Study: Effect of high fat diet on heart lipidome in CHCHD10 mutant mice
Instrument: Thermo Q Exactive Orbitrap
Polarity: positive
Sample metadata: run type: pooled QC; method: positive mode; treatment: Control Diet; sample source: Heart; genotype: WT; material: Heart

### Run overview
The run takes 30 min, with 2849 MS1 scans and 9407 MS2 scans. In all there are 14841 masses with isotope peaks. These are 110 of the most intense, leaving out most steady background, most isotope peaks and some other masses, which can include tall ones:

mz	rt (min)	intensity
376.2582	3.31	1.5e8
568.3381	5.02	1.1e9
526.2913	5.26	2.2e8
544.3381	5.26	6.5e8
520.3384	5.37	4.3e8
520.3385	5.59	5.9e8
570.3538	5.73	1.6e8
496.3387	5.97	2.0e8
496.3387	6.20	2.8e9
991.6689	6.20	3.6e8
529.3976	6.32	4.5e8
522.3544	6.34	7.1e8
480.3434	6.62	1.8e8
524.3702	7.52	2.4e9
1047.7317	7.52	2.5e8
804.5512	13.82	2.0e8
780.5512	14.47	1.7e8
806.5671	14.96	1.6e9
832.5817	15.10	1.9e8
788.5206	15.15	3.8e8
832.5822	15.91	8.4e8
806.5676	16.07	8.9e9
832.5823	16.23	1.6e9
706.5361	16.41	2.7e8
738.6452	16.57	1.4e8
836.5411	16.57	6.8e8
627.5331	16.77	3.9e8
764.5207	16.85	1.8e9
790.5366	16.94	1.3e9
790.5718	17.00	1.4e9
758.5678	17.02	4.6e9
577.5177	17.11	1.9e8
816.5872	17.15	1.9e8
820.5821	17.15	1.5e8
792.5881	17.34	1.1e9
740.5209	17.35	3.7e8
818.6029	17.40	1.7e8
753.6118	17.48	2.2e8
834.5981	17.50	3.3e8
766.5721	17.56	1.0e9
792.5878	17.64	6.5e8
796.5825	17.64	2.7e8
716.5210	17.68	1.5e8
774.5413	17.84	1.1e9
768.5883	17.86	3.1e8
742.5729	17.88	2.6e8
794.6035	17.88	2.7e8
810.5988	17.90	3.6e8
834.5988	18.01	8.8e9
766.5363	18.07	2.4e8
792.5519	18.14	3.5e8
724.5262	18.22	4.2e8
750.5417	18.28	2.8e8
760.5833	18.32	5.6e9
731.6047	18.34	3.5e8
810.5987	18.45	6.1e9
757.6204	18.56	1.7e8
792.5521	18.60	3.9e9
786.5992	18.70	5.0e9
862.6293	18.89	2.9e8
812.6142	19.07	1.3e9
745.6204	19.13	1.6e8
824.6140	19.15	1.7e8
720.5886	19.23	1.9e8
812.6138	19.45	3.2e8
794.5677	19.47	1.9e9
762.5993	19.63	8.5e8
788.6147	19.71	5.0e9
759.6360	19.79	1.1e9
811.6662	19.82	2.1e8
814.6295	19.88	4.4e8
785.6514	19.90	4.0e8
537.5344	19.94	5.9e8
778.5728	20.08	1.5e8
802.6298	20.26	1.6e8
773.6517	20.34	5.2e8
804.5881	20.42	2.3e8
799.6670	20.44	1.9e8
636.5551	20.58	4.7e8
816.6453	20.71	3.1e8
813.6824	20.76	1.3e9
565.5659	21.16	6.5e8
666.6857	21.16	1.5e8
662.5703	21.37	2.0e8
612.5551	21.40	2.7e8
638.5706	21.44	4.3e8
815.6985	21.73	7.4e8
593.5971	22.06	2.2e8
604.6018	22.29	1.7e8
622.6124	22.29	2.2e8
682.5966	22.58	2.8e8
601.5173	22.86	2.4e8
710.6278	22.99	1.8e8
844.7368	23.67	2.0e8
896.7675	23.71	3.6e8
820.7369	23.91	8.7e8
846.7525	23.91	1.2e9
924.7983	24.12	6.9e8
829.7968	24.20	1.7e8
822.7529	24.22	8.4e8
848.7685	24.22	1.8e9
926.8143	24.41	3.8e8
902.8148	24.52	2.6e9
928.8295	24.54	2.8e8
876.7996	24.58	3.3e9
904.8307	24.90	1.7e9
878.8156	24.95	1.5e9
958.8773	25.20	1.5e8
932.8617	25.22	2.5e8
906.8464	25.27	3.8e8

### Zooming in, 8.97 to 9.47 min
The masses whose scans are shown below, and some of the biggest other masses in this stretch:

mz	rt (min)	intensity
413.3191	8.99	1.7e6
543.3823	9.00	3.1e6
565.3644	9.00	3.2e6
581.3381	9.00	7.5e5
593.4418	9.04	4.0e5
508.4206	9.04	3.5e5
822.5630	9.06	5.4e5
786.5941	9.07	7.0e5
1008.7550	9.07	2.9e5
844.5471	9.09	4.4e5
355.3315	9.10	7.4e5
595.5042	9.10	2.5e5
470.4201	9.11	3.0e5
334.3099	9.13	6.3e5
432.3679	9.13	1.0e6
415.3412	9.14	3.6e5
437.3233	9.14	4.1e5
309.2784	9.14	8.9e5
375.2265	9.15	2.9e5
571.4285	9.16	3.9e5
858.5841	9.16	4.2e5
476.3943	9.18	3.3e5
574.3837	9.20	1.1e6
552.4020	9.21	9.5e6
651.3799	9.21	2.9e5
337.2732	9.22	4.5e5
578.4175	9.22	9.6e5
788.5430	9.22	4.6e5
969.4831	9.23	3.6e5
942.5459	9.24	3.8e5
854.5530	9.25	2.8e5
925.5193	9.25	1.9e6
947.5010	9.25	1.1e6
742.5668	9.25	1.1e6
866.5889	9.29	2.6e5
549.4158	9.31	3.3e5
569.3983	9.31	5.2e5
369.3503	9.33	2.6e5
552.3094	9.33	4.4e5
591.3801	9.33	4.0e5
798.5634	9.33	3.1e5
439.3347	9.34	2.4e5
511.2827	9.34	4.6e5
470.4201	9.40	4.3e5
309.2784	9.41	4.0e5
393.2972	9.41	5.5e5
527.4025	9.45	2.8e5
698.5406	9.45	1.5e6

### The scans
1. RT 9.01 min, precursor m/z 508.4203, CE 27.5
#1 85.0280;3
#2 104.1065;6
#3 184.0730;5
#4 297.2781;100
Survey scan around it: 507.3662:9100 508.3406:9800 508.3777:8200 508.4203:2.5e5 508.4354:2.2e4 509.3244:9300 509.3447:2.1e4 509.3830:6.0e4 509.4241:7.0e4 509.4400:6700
Fragments with one fitting formula: 104.1065 C5H14NO+. Ranked ion formulas (unconfirmed): C27H58NO7+ 0.12. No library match.

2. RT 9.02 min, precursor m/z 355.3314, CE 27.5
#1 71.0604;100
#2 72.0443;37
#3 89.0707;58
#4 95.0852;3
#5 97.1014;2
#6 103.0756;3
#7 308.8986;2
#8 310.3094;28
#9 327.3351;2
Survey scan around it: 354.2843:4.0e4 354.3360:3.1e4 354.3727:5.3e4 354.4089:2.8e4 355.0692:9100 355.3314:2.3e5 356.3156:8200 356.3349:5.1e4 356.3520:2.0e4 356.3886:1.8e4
Likely formula C21H42N2O2 ([M+H]+, ion C21H43N2O2+).
Peak formulas, by exact mass: 71.0604 C3H7N2+; 72.0443 C3H6NO+; 89.0707 C3H9N2O+; 310.3094 C20H40NO+ loss of CH3NO

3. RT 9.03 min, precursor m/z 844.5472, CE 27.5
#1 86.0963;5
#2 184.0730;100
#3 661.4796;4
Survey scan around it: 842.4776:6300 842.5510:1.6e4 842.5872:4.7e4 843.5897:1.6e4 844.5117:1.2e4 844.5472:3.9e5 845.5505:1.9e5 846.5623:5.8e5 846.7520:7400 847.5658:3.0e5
Ion formula probably C46H80NNaO9P+.
Peak formulas, by exact mass: 86.0963 C5H12N+

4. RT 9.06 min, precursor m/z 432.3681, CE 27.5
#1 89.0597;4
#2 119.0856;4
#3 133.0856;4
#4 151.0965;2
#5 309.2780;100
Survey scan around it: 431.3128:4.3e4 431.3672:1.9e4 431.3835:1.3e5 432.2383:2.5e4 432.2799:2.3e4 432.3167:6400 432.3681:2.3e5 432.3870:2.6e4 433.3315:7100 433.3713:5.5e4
Likely formula C24H46O5 ([M+NH4]+, ion C24H50NO5+). Much of the strong signal is not assigned to this ion.

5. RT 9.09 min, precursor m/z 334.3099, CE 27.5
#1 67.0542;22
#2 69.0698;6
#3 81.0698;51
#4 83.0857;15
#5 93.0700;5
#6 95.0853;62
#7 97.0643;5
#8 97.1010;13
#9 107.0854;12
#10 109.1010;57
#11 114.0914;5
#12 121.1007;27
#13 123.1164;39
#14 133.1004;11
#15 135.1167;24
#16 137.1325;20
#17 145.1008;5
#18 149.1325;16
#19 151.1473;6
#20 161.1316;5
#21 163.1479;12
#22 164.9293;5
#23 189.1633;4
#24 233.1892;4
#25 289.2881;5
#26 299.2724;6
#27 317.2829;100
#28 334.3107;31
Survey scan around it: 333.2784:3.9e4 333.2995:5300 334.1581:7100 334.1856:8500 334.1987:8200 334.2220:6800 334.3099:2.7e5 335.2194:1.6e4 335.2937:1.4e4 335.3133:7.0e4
Ion formula C22H40NO+; adduct and structure open.
Peak formulas, by exact mass: 67.0542 C5H7+; 69.0698 C5H9+; 81.0698 C6H9+; 83.0857 C6H11+; 93.0700 C7H9+; 95.0853 C7H11+; 97.0643 C6H9O+; 97.1010 C7H13+; 107.0854 C8H11+; 109.1010 C8H13+; 114.0914 C6H12NO+; 121.1007 C9H13+; 123.1164 C9H15+; 133.1004 C10H13+; 135.1167 C10H15+; 137.1325 C10H17+; 145.1008 C11H13+; 149.1325 C11H17+; 151.1473 C11H19+; 161.1316 C12H17+; 163.1479 C12H19+; 233.1892 C16H25O+; 289.2881 C21H37+ loss of CH3NO; 299.2724 C22H35+ loss of H2O + NH3; 317.2829 C22H37O+ loss of NH3; 334.3107 C22H40NO+ (precursor)

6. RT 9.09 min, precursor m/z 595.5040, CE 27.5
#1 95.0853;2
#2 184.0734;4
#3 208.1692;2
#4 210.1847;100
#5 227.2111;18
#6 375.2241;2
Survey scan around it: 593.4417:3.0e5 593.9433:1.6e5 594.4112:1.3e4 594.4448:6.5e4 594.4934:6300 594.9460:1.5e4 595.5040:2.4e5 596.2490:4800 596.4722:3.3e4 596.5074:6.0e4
Ranked ion formulas (unconfirmed): C35H67N2O5+ 0.72. Under C35H67N2O5+: peaks explained: 227.2111 C13H27N2O+, 210.1847 C13H24NO+. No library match.

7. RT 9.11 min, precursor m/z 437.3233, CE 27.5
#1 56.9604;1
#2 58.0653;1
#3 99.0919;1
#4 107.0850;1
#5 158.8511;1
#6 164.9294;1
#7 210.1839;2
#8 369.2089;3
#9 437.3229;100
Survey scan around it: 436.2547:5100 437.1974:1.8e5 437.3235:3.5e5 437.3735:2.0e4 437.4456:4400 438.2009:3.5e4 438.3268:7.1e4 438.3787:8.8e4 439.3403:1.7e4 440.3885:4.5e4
Appears at about the same time as scan 4, and together they fit one molecule, C24H46O5, as [M+NH4]+ there and [M+Na]+ here. So this ion is probably C24H46NaO5+.

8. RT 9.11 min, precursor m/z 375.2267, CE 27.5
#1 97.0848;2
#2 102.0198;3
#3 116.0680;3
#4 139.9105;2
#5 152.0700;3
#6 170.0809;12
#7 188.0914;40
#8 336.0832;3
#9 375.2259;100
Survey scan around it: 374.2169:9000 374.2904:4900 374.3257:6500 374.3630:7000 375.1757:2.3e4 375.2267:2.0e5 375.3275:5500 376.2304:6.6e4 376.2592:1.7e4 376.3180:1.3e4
Ion formula probably C21H31N2O4+.
Peak formulas, by exact mass: 152.0700 C8H10NO2+; 170.0809 C8H12NO3+; 188.0914 C8H14NO4+; 375.2259 C21H31N2O4+ (precursor)

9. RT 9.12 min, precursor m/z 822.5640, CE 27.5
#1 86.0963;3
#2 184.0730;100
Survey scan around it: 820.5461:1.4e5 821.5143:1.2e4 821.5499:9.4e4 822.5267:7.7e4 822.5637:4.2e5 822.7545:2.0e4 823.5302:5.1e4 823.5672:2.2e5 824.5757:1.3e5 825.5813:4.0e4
Probably PC 38:6;O, C46H80NO9P, as [M+H]+.

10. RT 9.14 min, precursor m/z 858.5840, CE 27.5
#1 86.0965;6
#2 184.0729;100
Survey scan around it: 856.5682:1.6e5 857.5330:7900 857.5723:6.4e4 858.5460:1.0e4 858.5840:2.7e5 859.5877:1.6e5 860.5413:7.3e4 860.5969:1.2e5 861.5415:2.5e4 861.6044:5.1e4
Ion formula probably C46H85NO11P+. A better scan would help confirm this.
Peak formulas, by exact mass: 86.0965 C5H12N+

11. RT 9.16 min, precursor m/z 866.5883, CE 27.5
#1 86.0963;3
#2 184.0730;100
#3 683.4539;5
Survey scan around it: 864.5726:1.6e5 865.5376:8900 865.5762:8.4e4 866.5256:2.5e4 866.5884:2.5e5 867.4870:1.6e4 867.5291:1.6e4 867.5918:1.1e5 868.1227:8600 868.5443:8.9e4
A weak lead: PC 40:6;O2, C48H84NO10P, [M+H]+.

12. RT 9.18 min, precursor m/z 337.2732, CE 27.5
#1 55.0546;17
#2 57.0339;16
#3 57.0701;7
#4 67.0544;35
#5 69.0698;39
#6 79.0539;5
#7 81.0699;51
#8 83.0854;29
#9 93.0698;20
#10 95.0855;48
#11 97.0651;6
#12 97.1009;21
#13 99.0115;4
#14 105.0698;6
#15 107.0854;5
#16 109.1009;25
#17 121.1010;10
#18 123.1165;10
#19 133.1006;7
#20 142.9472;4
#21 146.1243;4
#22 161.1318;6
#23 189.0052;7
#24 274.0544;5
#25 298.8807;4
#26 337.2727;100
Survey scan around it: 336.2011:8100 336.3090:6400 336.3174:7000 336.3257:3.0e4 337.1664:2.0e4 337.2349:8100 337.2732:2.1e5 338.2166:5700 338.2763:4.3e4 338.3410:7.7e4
Ion formula C21H37O3+; adduct and structure open.
Peak formulas, by exact mass: 55.0546 C4H7+; 57.0339 C3H5O+; 57.0701 C4H9+; 67.0544 C5H7+; 69.0698 C5H9+; 79.0539 C6H7+; 81.0699 C6H9+; 83.0854 C6H11+; 93.0698 C7H9+; 95.0855 C7H11+; 97.0651 C6H9O+; 97.1009 C7H13+; 105.0698 C8H9+; 107.0854 C8H11+; 109.1009 C8H13+; 121.1010 C9H13+; 123.1165 C9H15+; 133.1006 C10H13+; 161.1318 C12H17+; 337.2727 C21H37O3+ (precursor)

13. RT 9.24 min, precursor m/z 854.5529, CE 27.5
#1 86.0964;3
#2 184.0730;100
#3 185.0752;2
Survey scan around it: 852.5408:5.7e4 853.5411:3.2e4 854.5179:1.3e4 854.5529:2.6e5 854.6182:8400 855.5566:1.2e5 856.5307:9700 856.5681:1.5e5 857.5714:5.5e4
Ion formula probably C46H81NO11P+.

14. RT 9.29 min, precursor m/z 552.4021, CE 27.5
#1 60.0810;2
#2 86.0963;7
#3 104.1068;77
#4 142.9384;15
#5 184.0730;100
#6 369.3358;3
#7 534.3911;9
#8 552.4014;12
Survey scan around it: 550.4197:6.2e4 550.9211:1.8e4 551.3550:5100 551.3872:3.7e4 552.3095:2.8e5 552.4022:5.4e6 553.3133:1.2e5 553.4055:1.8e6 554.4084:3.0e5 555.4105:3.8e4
lysophosphatidylcholine; LPC 20:0; C28H58NO7P; [M+H]+.
Peak formulas, by exact mass: 86.0963 C5H12N+; 104.1068 C5H14NO+; 534.3911 C28H57NO6P+ loss of H2O; 552.4014 C28H59NO7P+ (precursor)

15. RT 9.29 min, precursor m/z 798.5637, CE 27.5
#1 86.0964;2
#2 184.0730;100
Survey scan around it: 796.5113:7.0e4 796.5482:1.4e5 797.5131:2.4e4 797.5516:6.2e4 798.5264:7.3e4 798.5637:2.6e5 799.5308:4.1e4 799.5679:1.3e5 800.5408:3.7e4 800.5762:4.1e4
Likely formula C44H80NO9P ([M+H]+, ion C44H81NO9P+). Class: Glycerophospholipids.

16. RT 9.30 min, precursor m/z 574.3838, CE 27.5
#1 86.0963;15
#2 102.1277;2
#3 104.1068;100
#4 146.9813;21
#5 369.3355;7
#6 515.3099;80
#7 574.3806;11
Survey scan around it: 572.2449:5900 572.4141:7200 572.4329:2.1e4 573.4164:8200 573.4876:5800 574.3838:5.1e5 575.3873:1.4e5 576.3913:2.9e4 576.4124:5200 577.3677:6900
Comes out with scan 14, and the two masses fit one molecule, C28H58NO7P, as [M+H]+ there and [M+Na]+ here. That would make the ion C28H58NNaO7P+.
Peak formulas, by exact mass: 86.0963 C5H12N+; 104.1068 C5H14NO+; 146.9813 C2H5NaO4P+; 369.3355 C23H45O3+; 515.3099 C25H49NaO7P+ loss of C3H9N; 574.3806 C28H58NNaO7P+ (precursor)

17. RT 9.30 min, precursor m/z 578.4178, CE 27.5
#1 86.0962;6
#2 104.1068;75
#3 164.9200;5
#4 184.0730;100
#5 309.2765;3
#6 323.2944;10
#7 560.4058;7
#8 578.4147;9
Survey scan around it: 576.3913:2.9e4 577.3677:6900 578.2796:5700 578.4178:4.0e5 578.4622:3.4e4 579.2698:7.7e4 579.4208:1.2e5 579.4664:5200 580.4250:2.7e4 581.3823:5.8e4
Level 3: LPC 22:1 | C30H60NO7P | [M+H]+.
Peak formulas, by exact mass: 86.0962 C5H12N+; 104.1068 C5H14NO+; 323.2944 C21H39O2+; 560.4058 C30H59NO6P+ loss of H2O; 578.4147 C30H61NO7P+ (precursor)

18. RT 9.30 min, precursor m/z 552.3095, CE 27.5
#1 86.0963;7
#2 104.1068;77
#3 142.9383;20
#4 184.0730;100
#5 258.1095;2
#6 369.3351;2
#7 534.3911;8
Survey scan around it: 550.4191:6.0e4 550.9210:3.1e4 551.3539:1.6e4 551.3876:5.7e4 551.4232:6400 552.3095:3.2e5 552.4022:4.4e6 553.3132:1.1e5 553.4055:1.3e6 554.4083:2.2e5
Fragments with one fitting formula: 104.1068 C5H14NO+, 86.0963 C5H12N+. Formula: undetermined. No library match. The spectrum may be mixed.

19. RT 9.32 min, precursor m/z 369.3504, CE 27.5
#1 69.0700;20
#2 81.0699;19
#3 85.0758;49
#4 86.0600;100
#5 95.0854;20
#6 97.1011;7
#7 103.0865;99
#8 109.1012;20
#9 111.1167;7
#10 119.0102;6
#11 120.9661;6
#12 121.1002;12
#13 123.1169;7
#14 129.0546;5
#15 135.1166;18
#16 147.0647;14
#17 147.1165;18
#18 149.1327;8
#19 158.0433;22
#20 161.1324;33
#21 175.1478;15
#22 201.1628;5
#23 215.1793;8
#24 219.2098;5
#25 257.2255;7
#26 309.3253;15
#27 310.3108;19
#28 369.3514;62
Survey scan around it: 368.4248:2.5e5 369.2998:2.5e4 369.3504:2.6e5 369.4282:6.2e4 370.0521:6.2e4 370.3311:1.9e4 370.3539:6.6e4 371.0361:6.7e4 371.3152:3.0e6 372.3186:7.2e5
Ion formula probably C27H45+.

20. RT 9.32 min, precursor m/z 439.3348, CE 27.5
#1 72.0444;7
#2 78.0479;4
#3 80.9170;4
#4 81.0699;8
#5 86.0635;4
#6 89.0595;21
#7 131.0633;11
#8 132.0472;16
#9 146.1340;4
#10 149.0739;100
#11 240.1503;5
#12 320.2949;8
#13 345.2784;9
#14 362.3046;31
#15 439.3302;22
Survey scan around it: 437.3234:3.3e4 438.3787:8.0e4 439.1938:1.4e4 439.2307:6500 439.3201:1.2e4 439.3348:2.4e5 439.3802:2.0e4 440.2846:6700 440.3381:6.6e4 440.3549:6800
Fragments with one fitting formula: 89.0595 C4H9O2+, 81.0699 C6H9+, 72.0444 C3H6NO+. Ranked ion formulas (unconfirmed): C25H47N2O2S+ 0.09. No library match.

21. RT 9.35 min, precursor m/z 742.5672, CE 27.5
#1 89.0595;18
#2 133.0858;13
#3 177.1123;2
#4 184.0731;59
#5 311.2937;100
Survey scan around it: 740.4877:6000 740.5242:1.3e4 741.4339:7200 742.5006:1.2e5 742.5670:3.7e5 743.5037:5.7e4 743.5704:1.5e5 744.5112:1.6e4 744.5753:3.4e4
Fragments with one fitting formula: 133.0858 C6H13O3+, 89.0595 C4H9O2+. Formula: undetermined. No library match.

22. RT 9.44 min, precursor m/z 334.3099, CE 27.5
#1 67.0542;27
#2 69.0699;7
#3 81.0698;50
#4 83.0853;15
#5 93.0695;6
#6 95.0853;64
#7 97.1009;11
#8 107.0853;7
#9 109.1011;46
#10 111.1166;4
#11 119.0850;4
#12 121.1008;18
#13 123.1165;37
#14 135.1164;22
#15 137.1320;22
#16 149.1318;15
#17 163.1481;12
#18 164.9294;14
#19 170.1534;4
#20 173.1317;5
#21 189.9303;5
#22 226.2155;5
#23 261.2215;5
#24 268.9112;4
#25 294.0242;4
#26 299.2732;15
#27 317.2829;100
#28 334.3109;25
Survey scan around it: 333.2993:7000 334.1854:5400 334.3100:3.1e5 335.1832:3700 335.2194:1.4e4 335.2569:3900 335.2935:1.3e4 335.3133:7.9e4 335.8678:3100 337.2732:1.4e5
Ion formula C22H40NO+; adduct and structure open.
Peak formulas, by exact mass: 67.0542 C5H7+; 69.0699 C5H9+; 81.0698 C6H9+; 83.0853 C6H11+; 93.0695 C7H9+; 95.0853 C7H11+; 97.1009 C7H13+; 107.0853 C8H11+; 109.1011 C8H13+; 111.1166 C8H15+; 119.0850 C9H11+; 121.1008 C9H13+; 123.1165 C9H15+; 135.1164 C10H15+; 137.1320 C10H17+; 149.1318 C11H17+; 163.1481 C12H19+; 170.1534 C10H20NO+; 173.1317 C13H17+; 226.2155 C14H28NO+; 261.2215 C18H29O+ loss of C4H11N; 299.2732 C22H35+ loss of H2O + NH3; 317.2829 C22H37O+ loss of NH3; 334.3109 C22H40NO+ (precursor)

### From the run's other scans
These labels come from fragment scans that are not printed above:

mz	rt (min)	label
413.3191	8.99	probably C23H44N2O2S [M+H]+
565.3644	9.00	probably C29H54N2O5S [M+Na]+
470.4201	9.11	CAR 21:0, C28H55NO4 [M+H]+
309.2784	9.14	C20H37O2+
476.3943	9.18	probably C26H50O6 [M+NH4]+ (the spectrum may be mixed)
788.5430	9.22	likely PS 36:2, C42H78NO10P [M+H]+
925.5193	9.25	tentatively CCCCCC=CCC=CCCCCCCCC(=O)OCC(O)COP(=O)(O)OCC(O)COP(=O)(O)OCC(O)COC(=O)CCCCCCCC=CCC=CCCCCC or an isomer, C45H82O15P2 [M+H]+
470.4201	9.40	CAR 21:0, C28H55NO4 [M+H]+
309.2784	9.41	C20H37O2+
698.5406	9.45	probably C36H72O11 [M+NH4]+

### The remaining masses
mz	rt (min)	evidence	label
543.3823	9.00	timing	probably [M+H]+ of the molecule that gives 565.3644 (C29H54N2O5S)
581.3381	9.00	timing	probably [M+K]+ of the molecule that gives 565.3644 (C29H54N2O5S)
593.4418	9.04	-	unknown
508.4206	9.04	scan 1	unknown
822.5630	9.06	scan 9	likely PC 38:6;O, C46H80NO9P [M+H]+
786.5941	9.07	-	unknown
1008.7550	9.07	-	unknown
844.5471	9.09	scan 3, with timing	probably [M+Na]+ of the molecule that gives 822.5630 (likely PC 38:6;O)
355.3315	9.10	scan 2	probably C21H42N2O2 [M+H]+
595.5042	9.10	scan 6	unknown
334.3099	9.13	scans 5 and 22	C22H40NO+
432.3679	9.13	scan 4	probably C24H46O5 [M+NH4]+ (the spectrum may be mixed)
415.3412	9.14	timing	probably [M+H]+ of the molecule that gives 432.3679 (C24H46O5)
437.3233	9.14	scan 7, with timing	probably [M+Na]+ of the molecule that gives 432.3679 (C24H46O5)
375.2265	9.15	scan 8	tentatively C21H31N2O4+
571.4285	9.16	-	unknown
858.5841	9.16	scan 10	tentatively C46H85NO11P+
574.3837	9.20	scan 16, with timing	probably [M+Na]+ of the molecule that gives 552.4020 (LPC 20:0)
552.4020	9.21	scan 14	LPC 20:0, C28H58NO7P [M+H]+
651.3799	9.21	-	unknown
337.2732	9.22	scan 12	C21H37O3+
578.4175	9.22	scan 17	LPC 22:1, C30H60NO7P [M+H]+
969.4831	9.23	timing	probably [M+2Na-H]+ of the molecule that gives 925.5193 (C45H82O15P2)
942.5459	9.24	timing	probably [M+NH4]+ of the molecule that gives 925.5193 (C45H82O15P2)
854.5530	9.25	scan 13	tentatively C46H81NO11P+
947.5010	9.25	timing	probably [M+Na]+ of the molecule that gives 925.5193 (C45H82O15P2)
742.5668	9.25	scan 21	unknown
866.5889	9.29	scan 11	tentatively PC 40:6;O2, C48H84NO10P [M+H]+
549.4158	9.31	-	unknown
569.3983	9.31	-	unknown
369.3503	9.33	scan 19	tentatively C27H45+
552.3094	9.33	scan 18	unknown
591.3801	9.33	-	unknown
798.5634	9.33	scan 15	probably C44H80NO9P [M+H]+
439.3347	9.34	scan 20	unknown
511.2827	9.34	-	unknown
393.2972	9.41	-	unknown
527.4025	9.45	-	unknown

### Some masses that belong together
- At 9.00 min, 3 masses probably come from one molecule, C29H54N2O5S: 565.3644 [M+Na]+, 543.3823 [M+H]+ and 581.3381 [M+K]+.
- At 9.06 min, 2 masses probably come from one molecule, likely PC 38:6;O (C46H80NO9P): 822.5630 [M+H]+ and 844.5471 [M+Na]+.
- At 9.13 min, 3 masses probably come from one molecule, C24H46O5: 432.3679 [M+NH4]+, 415.3412 [M+H]+ and 437.3233 [M+Na]+.
- At 9.21 min, 2 masses probably come from one molecule, LPC 20:0 (C28H58NO7P): 552.4020 [M+H]+ and 574.3837 [M+Na]+.
- At 9.25 min, 4 masses probably come from one molecule, tentatively CCCCCC=CCC=CCCCCCCCC(=O)OCC(O)COP(=O)(O)OCC(O)COP(=O)(O)OCC(O)COC(=O)CCCCCCCC=CCC=CCCCCC or an isomer (C45H82O15P2): 925.5193 [M+H]+, 947.5010 [M+Na]+, 942.5459 [M+NH4]+ and 969.4831 [M+2Na-H]+.